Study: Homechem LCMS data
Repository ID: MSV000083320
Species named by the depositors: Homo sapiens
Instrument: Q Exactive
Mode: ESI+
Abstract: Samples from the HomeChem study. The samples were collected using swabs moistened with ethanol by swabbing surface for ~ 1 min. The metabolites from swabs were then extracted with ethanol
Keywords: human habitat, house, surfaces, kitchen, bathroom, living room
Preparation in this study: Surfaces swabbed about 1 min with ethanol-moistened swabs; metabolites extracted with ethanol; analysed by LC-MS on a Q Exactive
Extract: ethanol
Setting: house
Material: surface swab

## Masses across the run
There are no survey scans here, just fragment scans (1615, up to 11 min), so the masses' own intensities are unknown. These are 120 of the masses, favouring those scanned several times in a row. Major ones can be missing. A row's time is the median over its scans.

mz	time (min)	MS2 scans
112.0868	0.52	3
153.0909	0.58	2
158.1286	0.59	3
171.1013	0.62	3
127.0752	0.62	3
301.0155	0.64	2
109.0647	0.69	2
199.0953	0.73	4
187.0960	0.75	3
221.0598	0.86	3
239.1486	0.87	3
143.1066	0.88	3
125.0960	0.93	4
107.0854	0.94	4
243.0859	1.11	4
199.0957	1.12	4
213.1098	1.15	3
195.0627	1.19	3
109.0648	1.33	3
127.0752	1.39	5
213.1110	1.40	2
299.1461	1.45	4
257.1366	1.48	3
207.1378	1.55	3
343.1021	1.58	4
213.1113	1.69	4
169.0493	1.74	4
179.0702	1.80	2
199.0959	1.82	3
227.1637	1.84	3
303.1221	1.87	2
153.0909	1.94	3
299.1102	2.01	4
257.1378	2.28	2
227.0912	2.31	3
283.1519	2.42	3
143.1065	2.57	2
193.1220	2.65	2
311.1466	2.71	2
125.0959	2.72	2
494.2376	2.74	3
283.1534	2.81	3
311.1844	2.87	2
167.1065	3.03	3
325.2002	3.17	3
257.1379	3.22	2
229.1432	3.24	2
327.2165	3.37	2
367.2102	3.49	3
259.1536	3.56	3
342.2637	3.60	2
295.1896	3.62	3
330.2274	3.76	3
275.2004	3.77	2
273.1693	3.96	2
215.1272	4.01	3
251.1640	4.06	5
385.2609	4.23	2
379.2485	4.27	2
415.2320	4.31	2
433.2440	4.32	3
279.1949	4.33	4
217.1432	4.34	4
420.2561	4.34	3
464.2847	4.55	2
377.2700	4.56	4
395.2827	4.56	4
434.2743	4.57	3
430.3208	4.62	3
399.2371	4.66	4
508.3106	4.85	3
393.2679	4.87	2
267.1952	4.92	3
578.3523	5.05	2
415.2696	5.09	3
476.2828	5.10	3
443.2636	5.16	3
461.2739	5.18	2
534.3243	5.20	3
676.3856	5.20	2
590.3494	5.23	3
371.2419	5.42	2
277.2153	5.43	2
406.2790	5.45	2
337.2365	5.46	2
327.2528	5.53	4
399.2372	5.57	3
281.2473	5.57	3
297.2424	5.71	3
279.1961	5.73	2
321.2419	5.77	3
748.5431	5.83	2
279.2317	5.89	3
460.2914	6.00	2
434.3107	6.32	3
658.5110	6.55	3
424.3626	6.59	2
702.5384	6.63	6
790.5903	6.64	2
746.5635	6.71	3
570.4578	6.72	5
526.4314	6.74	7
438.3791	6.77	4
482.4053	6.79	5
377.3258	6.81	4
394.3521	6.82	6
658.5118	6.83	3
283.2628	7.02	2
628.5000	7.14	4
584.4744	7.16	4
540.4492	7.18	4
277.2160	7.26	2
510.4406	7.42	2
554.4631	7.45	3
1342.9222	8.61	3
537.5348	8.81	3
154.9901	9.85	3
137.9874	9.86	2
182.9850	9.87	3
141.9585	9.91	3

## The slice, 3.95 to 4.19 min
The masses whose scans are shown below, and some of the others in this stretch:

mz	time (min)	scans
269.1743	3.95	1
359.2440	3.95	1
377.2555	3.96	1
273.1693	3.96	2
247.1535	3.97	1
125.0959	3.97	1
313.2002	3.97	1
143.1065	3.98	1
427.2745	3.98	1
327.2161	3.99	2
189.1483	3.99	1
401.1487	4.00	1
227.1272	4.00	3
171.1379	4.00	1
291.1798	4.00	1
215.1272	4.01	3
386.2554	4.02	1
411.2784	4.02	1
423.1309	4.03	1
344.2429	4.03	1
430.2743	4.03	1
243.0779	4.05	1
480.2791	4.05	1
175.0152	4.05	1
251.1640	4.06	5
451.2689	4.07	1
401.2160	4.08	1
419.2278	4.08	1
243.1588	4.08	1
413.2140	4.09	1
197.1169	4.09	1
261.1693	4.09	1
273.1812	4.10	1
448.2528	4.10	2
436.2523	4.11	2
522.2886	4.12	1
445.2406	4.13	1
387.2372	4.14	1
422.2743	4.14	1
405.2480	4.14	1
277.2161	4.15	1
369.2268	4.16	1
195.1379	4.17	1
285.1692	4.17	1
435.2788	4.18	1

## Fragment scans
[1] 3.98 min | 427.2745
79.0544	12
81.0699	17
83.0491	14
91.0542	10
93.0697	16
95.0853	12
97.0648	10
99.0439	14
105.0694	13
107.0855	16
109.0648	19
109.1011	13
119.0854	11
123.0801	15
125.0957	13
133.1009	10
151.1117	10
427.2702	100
Fragments with one fitting formula: 151.1117 C10H15O+, 133.1009 C10H13+, 123.0801 C8H11O+, 119.0854 C9H11+, 109.1011 C8H13+, 109.0648 C7H9O+, 107.0855 C8H11+, 105.0694 C8H9+, 99.0439 C5H7O2+, 97.0648 C6H9O+, 95.0853 C7H11+, 93.0697 C7H9+, 91.0542 C7H7+, 83.0491 C5H7O+, 81.0699 C6H9+, 79.0544 C6H7+. Commonly read as 91.0542 (benzyl or tropylium), though other structures fit. Candidate ion formulas, none certain: C29H35N2O+ 0.23.

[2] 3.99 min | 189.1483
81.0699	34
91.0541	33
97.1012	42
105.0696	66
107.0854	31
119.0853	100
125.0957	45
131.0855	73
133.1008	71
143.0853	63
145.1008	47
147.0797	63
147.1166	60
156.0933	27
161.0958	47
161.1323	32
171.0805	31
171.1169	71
Likely formula C10H20O3 ([M+H]+, ion C10H21O3+).

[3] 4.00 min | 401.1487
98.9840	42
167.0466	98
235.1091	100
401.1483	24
Tentatively CC1(C)COP(=O)(OCC(C)(C)COP2(=O)OCC(C)(C)CO2)OC1 or a related isomer (C15H30O8P2, [M+H]+).
Assigned peaks: m/z 98.9840 H4O4P+; m/z 167.0466 C5H12O4P+; m/z 235.1091 C10H20O4P+; m/z 401.1483 C15H31O8P2+ (precursor)
Ranked candidates for C15H30O8P2 [M+H]+: 37% CC1(C)COP(=O)(OCC(C)(C)COP2(=O)OCC(C)(C)CO2)OC1; 5% CC1(C)COP(=O)(OCCCCCOP2(=O)OCC(C)(C)CO2)OC1 (in silico); 58% something else

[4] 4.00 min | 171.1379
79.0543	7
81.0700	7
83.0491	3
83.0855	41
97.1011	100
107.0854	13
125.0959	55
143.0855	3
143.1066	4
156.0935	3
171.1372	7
Appears at about the same time as scan 2, and the two masses fit one molecule, C10H20O3, as [M+H]+ there and [M+H-H2O]+ here. From this scan alone: Tentatively the lipid FA 8:1 ethyl ester (C10H18O2, [M+H]+).
Assigned peaks: m/z 79.0543 C6H7+; m/z 81.0700 C6H9+ (loss of C4H10O2); m/z 83.0855 C6H11+ (loss of C4H8O2); m/z 97.1011 C7H13+ (loss of C3H6O2); m/z 107.0854 C8H11+; m/z 171.1372 C10H19O2+ (precursor)

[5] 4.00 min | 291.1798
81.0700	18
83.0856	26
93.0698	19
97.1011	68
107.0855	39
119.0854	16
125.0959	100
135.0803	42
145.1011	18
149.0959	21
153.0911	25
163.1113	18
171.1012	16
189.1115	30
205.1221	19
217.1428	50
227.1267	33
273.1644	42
Likely formula C14H26O6 ([M+H]+, ion C14H27O6+).
Assigned peaks: m/z 81.0700 C6H9+; m/z 83.0856 C6H11+; m/z 93.0698 C7H9+; m/z 97.1011 C7H13+; m/z 107.0855 C8H11+; m/z 119.0854 C9H11+; m/z 145.1011 C11H13+; m/z 149.0959 C10H13O+; m/z 153.0911 C9H13O2+; m/z 163.1113 C11H15O+; m/z 171.1012 C9H15O3+; m/z 189.1115 C9H17O4+; m/z 205.1221 C13H17O2+; m/z 217.1428 C11H21O4+ (loss of C3H6O2); m/z 227.1267 C12H19O4+
Ranked candidates for C14H26O6 [M+H]+: 18% 9-O-(2,3-dihydroxypropyl) 1-O-ethyl nonanedioate, CCOC(=O)CCCCCCCC(=O)OCC(O)CO (in silico); 82% something else

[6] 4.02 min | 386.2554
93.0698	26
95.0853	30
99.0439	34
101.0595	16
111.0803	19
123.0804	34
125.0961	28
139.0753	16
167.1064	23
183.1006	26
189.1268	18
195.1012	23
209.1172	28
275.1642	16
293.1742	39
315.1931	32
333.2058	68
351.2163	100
Best ion formula, uncertain: C20H36NO6+.
Assigned peaks: m/z 93.0698 C7H9+; m/z 95.0853 C7H11+; m/z 99.0439 C5H7O2+; m/z 101.0595 C5H9O2+; m/z 111.0803 C7H11O+; m/z 123.0804 C8H11O+; m/z 139.0753 C8H11O2+; m/z 167.1064 C10H15O2+; m/z 183.1006 C10H15O3+; m/z 189.1268 C13H17O+; m/z 195.1012 C11H15O3+; m/z 209.1172 C12H17O3+; m/z 275.1642 C17H23O3+; m/z 293.1742 C17H25O4+; m/z 333.2058 C20H29O4+ (loss of 2 H2O + NH3); m/z 351.2163 C20H31O5+ (loss of H2O + NH3)

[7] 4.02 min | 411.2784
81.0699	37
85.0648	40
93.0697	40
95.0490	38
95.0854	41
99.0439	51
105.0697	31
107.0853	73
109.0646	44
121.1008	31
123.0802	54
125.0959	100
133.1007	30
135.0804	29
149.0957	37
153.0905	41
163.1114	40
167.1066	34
Fragments with one fitting formula: 163.1114 C11H15O+, 149.0957 C10H13O+, 133.1007 C10H13+, 123.0802 C8H11O+, 121.1008 C9H13+, 109.0646 C7H9O+, 107.0853 C8H11+, 105.0697 C8H9+, 99.0439 C5H7O2+, 95.0854 C7H11+, 95.0490 C6H7O+, 93.0697 C7H9+, 85.0648 C5H9O+, 81.0699 C6H9+.

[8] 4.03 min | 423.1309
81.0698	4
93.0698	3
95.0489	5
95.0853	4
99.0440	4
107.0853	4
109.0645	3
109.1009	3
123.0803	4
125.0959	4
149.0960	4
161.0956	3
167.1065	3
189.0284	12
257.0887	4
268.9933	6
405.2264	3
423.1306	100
Appears at about the same time as scan 3, and together they fit one molecule, C15H30O8P2, as [M+H]+ there and [M+Na]+ here. The ion is then C15H30NaO8P2+.
Assigned peaks: m/z 81.0698 C6H9+; m/z 93.0698 C7H9+; m/z 95.0489 C6H7O+; m/z 95.0853 C7H11+; m/z 99.0440 C5H7O2+; m/z 107.0853 C8H11+; m/z 109.0645 C7H9O+; m/z 109.1009 C8H13+; m/z 123.0803 C8H11O+; m/z 149.0960 C10H13O+; m/z 161.0956 C11H13O+; m/z 167.1065 C10H15O2+; m/z 189.0284 C5H11NaO4P+; m/z 423.1306 C15H30NaO8P2+ (precursor)

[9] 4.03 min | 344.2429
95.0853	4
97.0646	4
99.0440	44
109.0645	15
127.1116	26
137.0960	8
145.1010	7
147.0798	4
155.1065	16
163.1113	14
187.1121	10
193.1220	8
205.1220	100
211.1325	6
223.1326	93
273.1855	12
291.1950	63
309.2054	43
Likely formula C18H30O5 ([M+NH4]+, ion C18H34NO5+).
Assigned peaks: m/z 95.0853 C7H11+; m/z 99.0440 C5H7O2+; m/z 109.0645 C7H9O+; m/z 127.1116 C8H15O+; m/z 137.0960 C9H13O+; m/z 145.1010 C11H13+; m/z 147.0798 C10H11O+; m/z 155.1065 C9H15O2+; m/z 163.1113 C11H15O+; m/z 187.1121 C13H15O+; m/z 211.1325 C12H19O3+; m/z 273.1855 C18H25O2+; m/z 291.1950 C18H27O3+ (loss of 2 H2O + NH3); m/z 309.2054 C18H29O4+ (loss of H2O + NH3)

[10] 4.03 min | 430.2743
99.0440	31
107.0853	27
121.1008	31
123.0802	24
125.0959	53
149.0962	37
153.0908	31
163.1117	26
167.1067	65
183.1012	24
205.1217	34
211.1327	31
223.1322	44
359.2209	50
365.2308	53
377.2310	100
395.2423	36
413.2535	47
Fragments with one fitting formula: 163.1117 C11H15O+, 149.0962 C10H13O+, 123.0802 C8H11O+, 121.1008 C9H13+, 107.0853 C8H11+, 99.0440 C5H7O2+.

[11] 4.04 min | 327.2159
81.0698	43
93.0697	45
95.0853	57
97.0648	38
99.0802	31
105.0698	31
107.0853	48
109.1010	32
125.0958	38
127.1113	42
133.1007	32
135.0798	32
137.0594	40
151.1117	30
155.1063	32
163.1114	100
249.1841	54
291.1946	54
Comes out with scan 9, and the two masses fit one molecule, C18H30O5, as [M+NH4]+ there and [M+H]+ here. That would make the ion C18H31O5+.
Assigned peaks: m/z 81.0698 C6H9+; m/z 93.0697 C7H9+; m/z 95.0853 C7H11+; m/z 97.0648 C6H9O+; m/z 99.0802 C6H11O+; m/z 105.0698 C8H9+; m/z 107.0853 C8H11+; m/z 109.1010 C8H13+; m/z 127.1113 C8H15O+; m/z 133.1007 C10H13+; m/z 137.0594 C8H9O2+; m/z 151.1117 C10H15O+; m/z 155.1063 C9H15O2+; m/z 163.1114 C11H15O+; m/z 249.1841 C16H25O2+ (loss of C2H6O3); m/z 291.1946 C18H27O3+ (loss of 2 H2O)

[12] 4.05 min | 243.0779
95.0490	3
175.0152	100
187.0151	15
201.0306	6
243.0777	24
Likely formula C11H15O4P ([M+H]+, ion C11H16O4P+).
Assigned peaks: m/z 175.0152 C6H8O4P+ (loss of C5H8); m/z 187.0151 C7H8O4P+ (loss of C4H8); m/z 201.0306 C8H10O4P+ (loss of C3H6); m/z 243.0777 C11H16O4P+ (precursor)
Ranked candidates for C11H15O4P [M+H]+: 49% CC1(C)COP(=O)(Oc2ccccc2)OC1; 8% CC1(C)CCOP(=O)(Oc2ccccc2)O1; 3% CC1CC(C)OP(=O)(Oc2ccccc2)O1; 40% something else

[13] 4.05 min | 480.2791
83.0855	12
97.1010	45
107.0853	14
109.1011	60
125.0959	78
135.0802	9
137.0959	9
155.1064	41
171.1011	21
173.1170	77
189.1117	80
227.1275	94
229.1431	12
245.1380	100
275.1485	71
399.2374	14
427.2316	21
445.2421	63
Best ion formula, uncertain: C22H42NO10+.
Assigned peaks: m/z 83.0855 C6H11+; m/z 97.1010 C7H13+; m/z 107.0853 C8H11+; m/z 109.1011 C8H13+; m/z 137.0959 C9H13O+; m/z 155.1064 C9H15O2+; m/z 171.1011 C9H15O3+; m/z 173.1170 C9H17O3+; m/z 189.1117 C9H17O4+; m/z 227.1275 C12H19O4+; m/z 229.1431 C12H21O4+; m/z 245.1380 C12H21O5+; m/z 275.1485 C13H23O6+; m/z 399.2374 C21H35O7+; m/z 427.2316 C22H35O8+ (loss of 2 H2O + NH3); m/z 445.2421 C22H37O9+ (loss of H2O + NH3)

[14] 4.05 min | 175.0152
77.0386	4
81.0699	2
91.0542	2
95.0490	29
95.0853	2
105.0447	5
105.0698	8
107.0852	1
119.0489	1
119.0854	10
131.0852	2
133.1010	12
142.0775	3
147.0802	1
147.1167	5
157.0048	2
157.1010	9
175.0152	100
Best ion formula, uncertain: C6H8O4P+. This spectrum alone may not be enough to confirm it.

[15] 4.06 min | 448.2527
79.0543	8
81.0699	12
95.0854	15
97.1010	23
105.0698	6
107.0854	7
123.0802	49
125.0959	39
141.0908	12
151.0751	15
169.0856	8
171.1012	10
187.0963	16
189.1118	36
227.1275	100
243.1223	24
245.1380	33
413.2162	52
Best ion formula, uncertain: C21H38NO9+.
Assigned peaks: m/z 79.0543 C6H7+; m/z 81.0699 C6H9+; m/z 95.0854 C7H11+; m/z 97.1010 C7H13+; m/z 105.0698 C8H9+; m/z 107.0854 C8H11+; m/z 123.0802 C8H11O+; m/z 141.0908 C8H13O2+; m/z 151.0751 C9H11O2+; m/z 169.0856 C9H13O3+; m/z 171.1012 C9H15O3+; m/z 187.0963 C9H15O4+; m/z 189.1118 C9H17O4+; m/z 227.1275 C12H19O4+; m/z 243.1223 C12H19O5+; m/z 245.1380 C12H21O5+; m/z 413.2162 C21H33O8+ (loss of H2O + NH3)

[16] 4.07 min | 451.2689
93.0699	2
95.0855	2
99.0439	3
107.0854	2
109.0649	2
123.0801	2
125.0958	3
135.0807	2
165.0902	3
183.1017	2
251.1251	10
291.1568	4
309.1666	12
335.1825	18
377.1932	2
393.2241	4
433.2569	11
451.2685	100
Fragments with one fitting formula: 123.0801 C8H11O+, 109.0649 C7H9O+, 107.0854 C8H11+, 99.0439 C5H7O2+, 95.0855 C7H11+, 93.0699 C7H9+.

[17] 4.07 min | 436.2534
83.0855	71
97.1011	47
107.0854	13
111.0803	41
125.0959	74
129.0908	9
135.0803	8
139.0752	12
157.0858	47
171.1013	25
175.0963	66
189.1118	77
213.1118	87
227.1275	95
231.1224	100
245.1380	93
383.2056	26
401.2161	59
Best ion formula, uncertain: C20H38NO9+.
Assigned peaks: m/z 83.0855 C6H11+; m/z 97.1011 C7H13+; m/z 107.0854 C8H11+; m/z 111.0803 C7H11O+; m/z 129.0908 C7H13O2+; m/z 139.0752 C8H11O2+; m/z 157.0858 C8H13O3+; m/z 171.1013 C9H15O3+; m/z 175.0963 C8H15O4+; m/z 189.1118 C9H17O4+; m/z 213.1118 C11H17O4+; m/z 227.1275 C12H19O4+; m/z 231.1224 C11H19O5+; m/z 245.1380 C12H21O5+; m/z 383.2056 C20H31O7+ (loss of 2 H2O + NH3); m/z 401.2161 C20H33O8+ (loss of H2O + NH3)

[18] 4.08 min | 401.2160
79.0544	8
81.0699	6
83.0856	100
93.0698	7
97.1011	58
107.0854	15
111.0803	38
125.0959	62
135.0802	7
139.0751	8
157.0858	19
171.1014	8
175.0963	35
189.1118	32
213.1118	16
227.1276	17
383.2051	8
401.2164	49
Best ion formula, uncertain: C20H33O8+.
Assigned peaks: m/z 79.0544 C6H7+; m/z 81.0699 C6H9+; m/z 83.0856 C6H11+; m/z 93.0698 C7H9+; m/z 97.1011 C7H13+; m/z 107.0854 C8H11+; m/z 111.0803 C7H11O+; m/z 139.0751 C8H11O2+; m/z 157.0858 C8H13O3+; m/z 171.1014 C9H15O3+; m/z 175.0963 C8H15O4+; m/z 189.1118 C9H17O4+; m/z 213.1118 C11H17O4+; m/z 227.1276 C12H19O4+; m/z 383.2051 C20H31O7+ (loss of H2O); m/z 401.2164 C20H33O8+ (precursor)

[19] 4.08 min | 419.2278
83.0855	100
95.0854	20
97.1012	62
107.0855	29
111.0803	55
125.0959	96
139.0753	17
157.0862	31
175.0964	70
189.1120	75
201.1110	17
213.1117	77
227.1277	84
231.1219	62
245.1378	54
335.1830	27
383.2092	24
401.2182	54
Best ion formula, uncertain: C20H35O9+.
Assigned peaks: m/z 83.0855 C6H11+; m/z 95.0854 C7H11+; m/z 97.1012 C7H13+; m/z 107.0855 C8H11+; m/z 111.0803 C7H11O+; m/z 139.0753 C8H11O2+; m/z 157.0862 C8H13O3+; m/z 175.0964 C8H15O4+; m/z 189.1120 C9H17O4+; m/z 201.1110 C10H17O4+; m/z 213.1117 C11H17O4+; m/z 227.1277 C12H19O4+; m/z 231.1219 C11H19O5+; m/z 245.1378 C12H21O5+; m/z 401.2182 C20H33O8+ (loss of H2O)

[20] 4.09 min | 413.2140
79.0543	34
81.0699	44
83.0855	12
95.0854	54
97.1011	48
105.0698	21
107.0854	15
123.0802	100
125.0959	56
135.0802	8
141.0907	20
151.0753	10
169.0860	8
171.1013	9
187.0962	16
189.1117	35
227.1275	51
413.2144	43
Best ion formula, uncertain: C19H34NaO8+. Another ion of the same compound would help confirm this.
Assigned peaks: m/z 79.0543 C6H7+; m/z 81.0699 C6H9+; m/z 83.0855 C6H11+; m/z 95.0854 C7H11+; m/z 97.1011 C7H13+; m/z 105.0698 C8H9+; m/z 107.0854 C8H11+; m/z 123.0802 C8H11O+; m/z 141.0907 C8H13O2+; m/z 151.0753 C9H11O2+; m/z 169.0860 C9H13O3+; m/z 171.1013 C9H15O3+; m/z 187.0962 C9H15O4+; m/z 189.1117 C9H17O4+; m/z 227.1275 C12H19O4+; m/z 413.2144 C19H34NaO8+ (precursor)

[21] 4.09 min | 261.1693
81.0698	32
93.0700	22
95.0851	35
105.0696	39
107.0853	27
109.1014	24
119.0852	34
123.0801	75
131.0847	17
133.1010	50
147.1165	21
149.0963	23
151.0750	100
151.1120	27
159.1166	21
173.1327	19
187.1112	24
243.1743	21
Likely formula C13H24O5 ([M+H]+, ion C13H25O5+). This scan alone may not settle the call.
Assigned peaks: m/z 81.0698 C6H9+; m/z 93.0700 C7H9+; m/z 95.0851 C7H11+; m/z 105.0696 C8H9+; m/z 107.0853 C8H11+; m/z 109.1014 C8H13+; m/z 119.0852 C9H11+; m/z 123.0801 C8H11O+; m/z 131.0847 C10H11+; m/z 133.1010 C10H13+; m/z 147.1165 C11H15+; m/z 149.0963 C10H13O+; m/z 151.1120 C10H15O+; m/z 159.1166 C12H15+
Ranked candidates for C13H24O5 [M+H]+: 11% CCOC(=O)CCCCC(O)CCC(=O)OCC (in silico); 89% something else

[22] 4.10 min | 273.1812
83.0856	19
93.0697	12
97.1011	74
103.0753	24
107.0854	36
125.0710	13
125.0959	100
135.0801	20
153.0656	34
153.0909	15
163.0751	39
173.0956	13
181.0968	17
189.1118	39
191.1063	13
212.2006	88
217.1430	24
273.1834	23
Fragments with one fitting formula: 125.0710 C6H9N2O+, 107.0854 C8H11+, 103.0753 C5H11O2+, 97.1011 C7H13+, 93.0697 C7H9+, 83.0856 C6H11+.

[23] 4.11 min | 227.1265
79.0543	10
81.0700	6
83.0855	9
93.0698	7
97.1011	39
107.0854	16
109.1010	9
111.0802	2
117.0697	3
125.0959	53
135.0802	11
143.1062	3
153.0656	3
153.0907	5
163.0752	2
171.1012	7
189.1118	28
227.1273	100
Composition C12H19O4+; not identified further. May be an in-source fragment.
Assigned peaks: m/z 79.0543 C6H7+; m/z 81.0700 C6H9+; m/z 83.0855 C6H11+; m/z 93.0698 C7H9+; m/z 97.1011 C7H13+; m/z 107.0854 C8H11+; m/z 109.1010 C8H13+; m/z 111.0802 C7H11O+; m/z 117.0697 C9H9+; m/z 143.1062 C8H15O2+ (loss of C4H4O2); m/z 153.0907 C9H13O2+ (loss of C3H6O2); m/z 163.0752 C10H11O2+; m/z 171.1012 C9H15O3+ (loss of C3H4O); m/z 189.1118 C9H17O4+ (loss of C3H2); m/z 227.1273 C12H19O4+ (precursor)

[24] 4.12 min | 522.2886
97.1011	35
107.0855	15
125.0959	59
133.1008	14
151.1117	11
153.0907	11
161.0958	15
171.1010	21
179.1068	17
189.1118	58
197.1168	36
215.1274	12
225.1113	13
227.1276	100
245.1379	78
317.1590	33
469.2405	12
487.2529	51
Best ion formula, uncertain: C24H44NO11+.
Assigned peaks: m/z 97.1011 C7H13+; m/z 107.0855 C8H11+; m/z 133.1008 C10H13+; m/z 151.1117 C10H15O+; m/z 153.0907 C9H13O2+; m/z 161.0958 C11H13O+; m/z 171.1010 C9H15O3+; m/z 179.1068 C11H15O2+; m/z 189.1118 C9H17O4+; m/z 197.1168 C11H17O3+; m/z 215.1274 C11H19O4+; m/z 225.1113 C12H17O4+; m/z 227.1276 C12H19O4+; m/z 245.1379 C12H21O5+; m/z 317.1590 C15H25O7+; m/z 469.2405 C24H37O9+ (loss of 2 H2O + NH3); m/z 487.2529 C24H39O10+ (loss of H2O + NH3)

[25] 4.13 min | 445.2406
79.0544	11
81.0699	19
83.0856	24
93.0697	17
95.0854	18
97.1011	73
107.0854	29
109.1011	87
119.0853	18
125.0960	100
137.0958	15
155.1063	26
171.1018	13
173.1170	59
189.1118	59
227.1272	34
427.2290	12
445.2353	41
Likely formula C22H36O9 ([M+H]+, ion C22H37O9+).
Assigned peaks: m/z 79.0544 C6H7+; m/z 81.0699 C6H9+; m/z 83.0856 C6H11+; m/z 93.0697 C7H9+; m/z 95.0854 C7H11+; m/z 97.1011 C7H13+; m/z 107.0854 C8H11+; m/z 109.1011 C8H13+; m/z 119.0853 C9H11+; m/z 137.0958 C9H13O+; m/z 155.1063 C9H15O2+; m/z 171.1018 C9H15O3+; m/z 173.1170 C9H17O3+; m/z 189.1118 C9H17O4+; m/z 227.1272 C12H19O4+

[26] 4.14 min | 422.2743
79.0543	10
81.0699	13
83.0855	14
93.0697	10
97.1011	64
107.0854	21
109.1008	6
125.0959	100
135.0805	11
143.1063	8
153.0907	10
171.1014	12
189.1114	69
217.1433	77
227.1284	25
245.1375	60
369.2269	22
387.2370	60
Losses from the precursor: H2O + NH3 to 387.2370. Candidate ion formulas, none certain: C20H40NO8+ 0.84. Under C20H40NO8+: peaks explained: 387.2370 C20H35O7+, 369.2269 C20H33O6+, 245.1375 C12H21O5+, 227.1284 C12H19O4+, 217.1433 C11H21O4+, 189.1114 C9H17O4+, 171.1014 C9H15O3+, 153.0907 C9H13O2+, 143.1063 C8H15O2+, 109.1008 C8H13+, 107.0854 C8H11+, 97.1011 C7H13+, 93.0697 C7H9+, 83.0855 C6H11+, 81.0699 C6H9+, 79.0543 C6H7+.

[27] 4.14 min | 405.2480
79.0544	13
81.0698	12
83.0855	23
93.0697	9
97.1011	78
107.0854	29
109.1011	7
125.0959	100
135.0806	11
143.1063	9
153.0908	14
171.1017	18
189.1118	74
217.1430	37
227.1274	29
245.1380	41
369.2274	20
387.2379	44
Best ion formula, uncertain: C20H37O8+.
Assigned peaks: m/z 79.0544 C6H7+; m/z 81.0698 C6H9+; m/z 83.0855 C6H11+; m/z 93.0697 C7H9+; m/z 97.1011 C7H13+; m/z 107.0854 C8H11+; m/z 109.1011 C8H13+; m/z 143.1063 C8H15O2+; m/z 153.0908 C9H13O2+; m/z 171.1017 C9H15O3+; m/z 189.1118 C9H17O4+; m/z 217.1430 C11H21O4+; m/z 227.1274 C12H19O4+; m/z 245.1380 C12H21O5+; m/z 369.2274 C20H33O6+ (loss of 2 H2O); m/z 387.2379 C20H35O7+ (loss of H2O)

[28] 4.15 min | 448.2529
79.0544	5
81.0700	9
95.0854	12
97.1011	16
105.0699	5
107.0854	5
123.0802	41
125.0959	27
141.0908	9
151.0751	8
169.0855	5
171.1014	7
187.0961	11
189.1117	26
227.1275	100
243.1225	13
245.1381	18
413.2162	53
Best ion formula, uncertain: C21H38NO9+.
Assigned peaks: m/z 79.0544 C6H7+; m/z 81.0700 C6H9+; m/z 95.0854 C7H11+; m/z 97.1011 C7H13+; m/z 105.0699 C8H9+; m/z 107.0854 C8H11+; m/z 123.0802 C8H11O+; m/z 141.0908 C8H13O2+; m/z 151.0751 C9H11O2+; m/z 169.0855 C9H13O3+; m/z 171.1014 C9H15O3+; m/z 187.0961 C9H15O4+; m/z 189.1117 C9H17O4+; m/z 227.1275 C12H19O4+; m/z 243.1225 C12H19O5+; m/z 245.1381 C12H21O5+; m/z 413.2162 C21H33O8+ (loss of H2O + NH3)

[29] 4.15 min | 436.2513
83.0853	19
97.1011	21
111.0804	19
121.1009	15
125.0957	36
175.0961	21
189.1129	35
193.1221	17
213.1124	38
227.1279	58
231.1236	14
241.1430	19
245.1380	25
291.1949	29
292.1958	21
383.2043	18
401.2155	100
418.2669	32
Best ion formula, uncertain: C20H38NO9+.
Assigned peaks: m/z 83.0853 C6H11+; m/z 97.1011 C7H13+; m/z 111.0804 C7H11O+; m/z 121.1009 C9H13+; m/z 175.0961 C8H15O4+; m/z 193.1221 C12H17O2+; m/z 213.1124 C11H17O4+; m/z 227.1279 C12H19O4+; m/z 241.1430 C13H21O4+; m/z 245.1380 C12H21O5+; m/z 291.1949 C18H27O3+; m/z 383.2043 C20H31O7+ (loss of 2 H2O + NH3); m/z 401.2155 C20H33O8+ (loss of H2O + NH3)

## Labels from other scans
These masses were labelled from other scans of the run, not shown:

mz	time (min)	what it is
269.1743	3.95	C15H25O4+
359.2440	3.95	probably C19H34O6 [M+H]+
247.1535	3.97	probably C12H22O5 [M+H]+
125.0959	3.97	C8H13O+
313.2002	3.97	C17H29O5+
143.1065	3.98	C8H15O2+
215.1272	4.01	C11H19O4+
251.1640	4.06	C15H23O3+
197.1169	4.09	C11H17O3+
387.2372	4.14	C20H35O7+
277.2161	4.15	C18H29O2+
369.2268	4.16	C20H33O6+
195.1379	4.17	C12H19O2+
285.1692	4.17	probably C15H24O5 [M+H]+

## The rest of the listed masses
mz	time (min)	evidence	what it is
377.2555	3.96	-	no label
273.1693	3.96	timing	probably [M+H-H2O]+ of the molecule that gives 291.1798 (C14H26O6)
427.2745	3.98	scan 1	no label
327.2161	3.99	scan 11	probably C18H30O5 [M+H]+
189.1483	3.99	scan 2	probably C10H20O3 [M+H]+
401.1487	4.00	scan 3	tentatively CC1(C)COP(=O)(OCC(C)(C)COP2(=O)OCC(C)(C)CO2)OC1 or an isomer, C15H30O8P2 [M+H]+, usually a lab contaminant
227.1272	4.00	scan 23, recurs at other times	C12H19O4+ (perhaps background, or a peak's tail)
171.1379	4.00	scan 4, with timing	tentatively FA 8:1 ethyl ester, C10H18O2 [M+H]+, though it may just be [M+H-H2O]+ of the molecule that gives 189.1483 (C10H20O3)
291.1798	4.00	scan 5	probably C14H26O6 [M+H]+
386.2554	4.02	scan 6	tentatively C20H36NO6+
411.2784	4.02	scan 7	no label
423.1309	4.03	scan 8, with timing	probably [M+Na]+ of the molecule that gives 401.1487 (C15H30O8P2), usually a lab contaminant
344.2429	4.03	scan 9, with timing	probably [M+NH4]+ of the molecule that gives 327.2161 (C18H30O5)
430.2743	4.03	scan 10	no label
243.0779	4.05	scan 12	probably C11H15O4P [M+H]+
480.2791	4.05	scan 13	tentatively C22H42NO10+
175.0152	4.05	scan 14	tentatively C6H8O4P+
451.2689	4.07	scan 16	no label
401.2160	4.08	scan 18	tentatively C20H33O8+
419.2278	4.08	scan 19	tentatively C20H35O9+
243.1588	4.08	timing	probably [M+H-H2O]+ of the molecule that gives 261.1693 (C13H24O5)
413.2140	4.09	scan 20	tentatively C19H34NaO8+
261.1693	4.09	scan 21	probably C13H24O5 [M+H]+
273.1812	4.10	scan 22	no label
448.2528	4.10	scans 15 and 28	tentatively C21H38NO9+
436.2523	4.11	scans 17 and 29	tentatively C20H38NO9+
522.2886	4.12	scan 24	tentatively C24H44NO11+
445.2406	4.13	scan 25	probably C22H36O9 [M+H]+
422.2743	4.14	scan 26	no label
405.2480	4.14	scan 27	tentatively C20H37O8+
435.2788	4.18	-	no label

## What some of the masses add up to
- At 3.99 min, 2 masses probably come from one molecule, C18H30O5: 327.2161 [M+H]+ and 344.2429 [M+NH4]+.
- At 4.00 min, 2 masses probably come from one molecule, tentatively CC1(C)COP(=O)(OCC(C)(C)COP2(=O)OCC(C)(C)CO2)OC1 or an isomer (C15H30O8P2), usually a lab contaminant: 401.1487 [M+H]+ and 423.1309 [M+Na]+.
- At 4.00 min, 2 masses probably come from one molecule, C14H26O6: 291.1798 [M+H]+ and 273.1693 [M+H-H2O]+.
- At 4.09 min, 2 masses probably come from one molecule, C13H24O5: 261.1693 [M+H]+ and 243.1588 [M+H-H2O]+.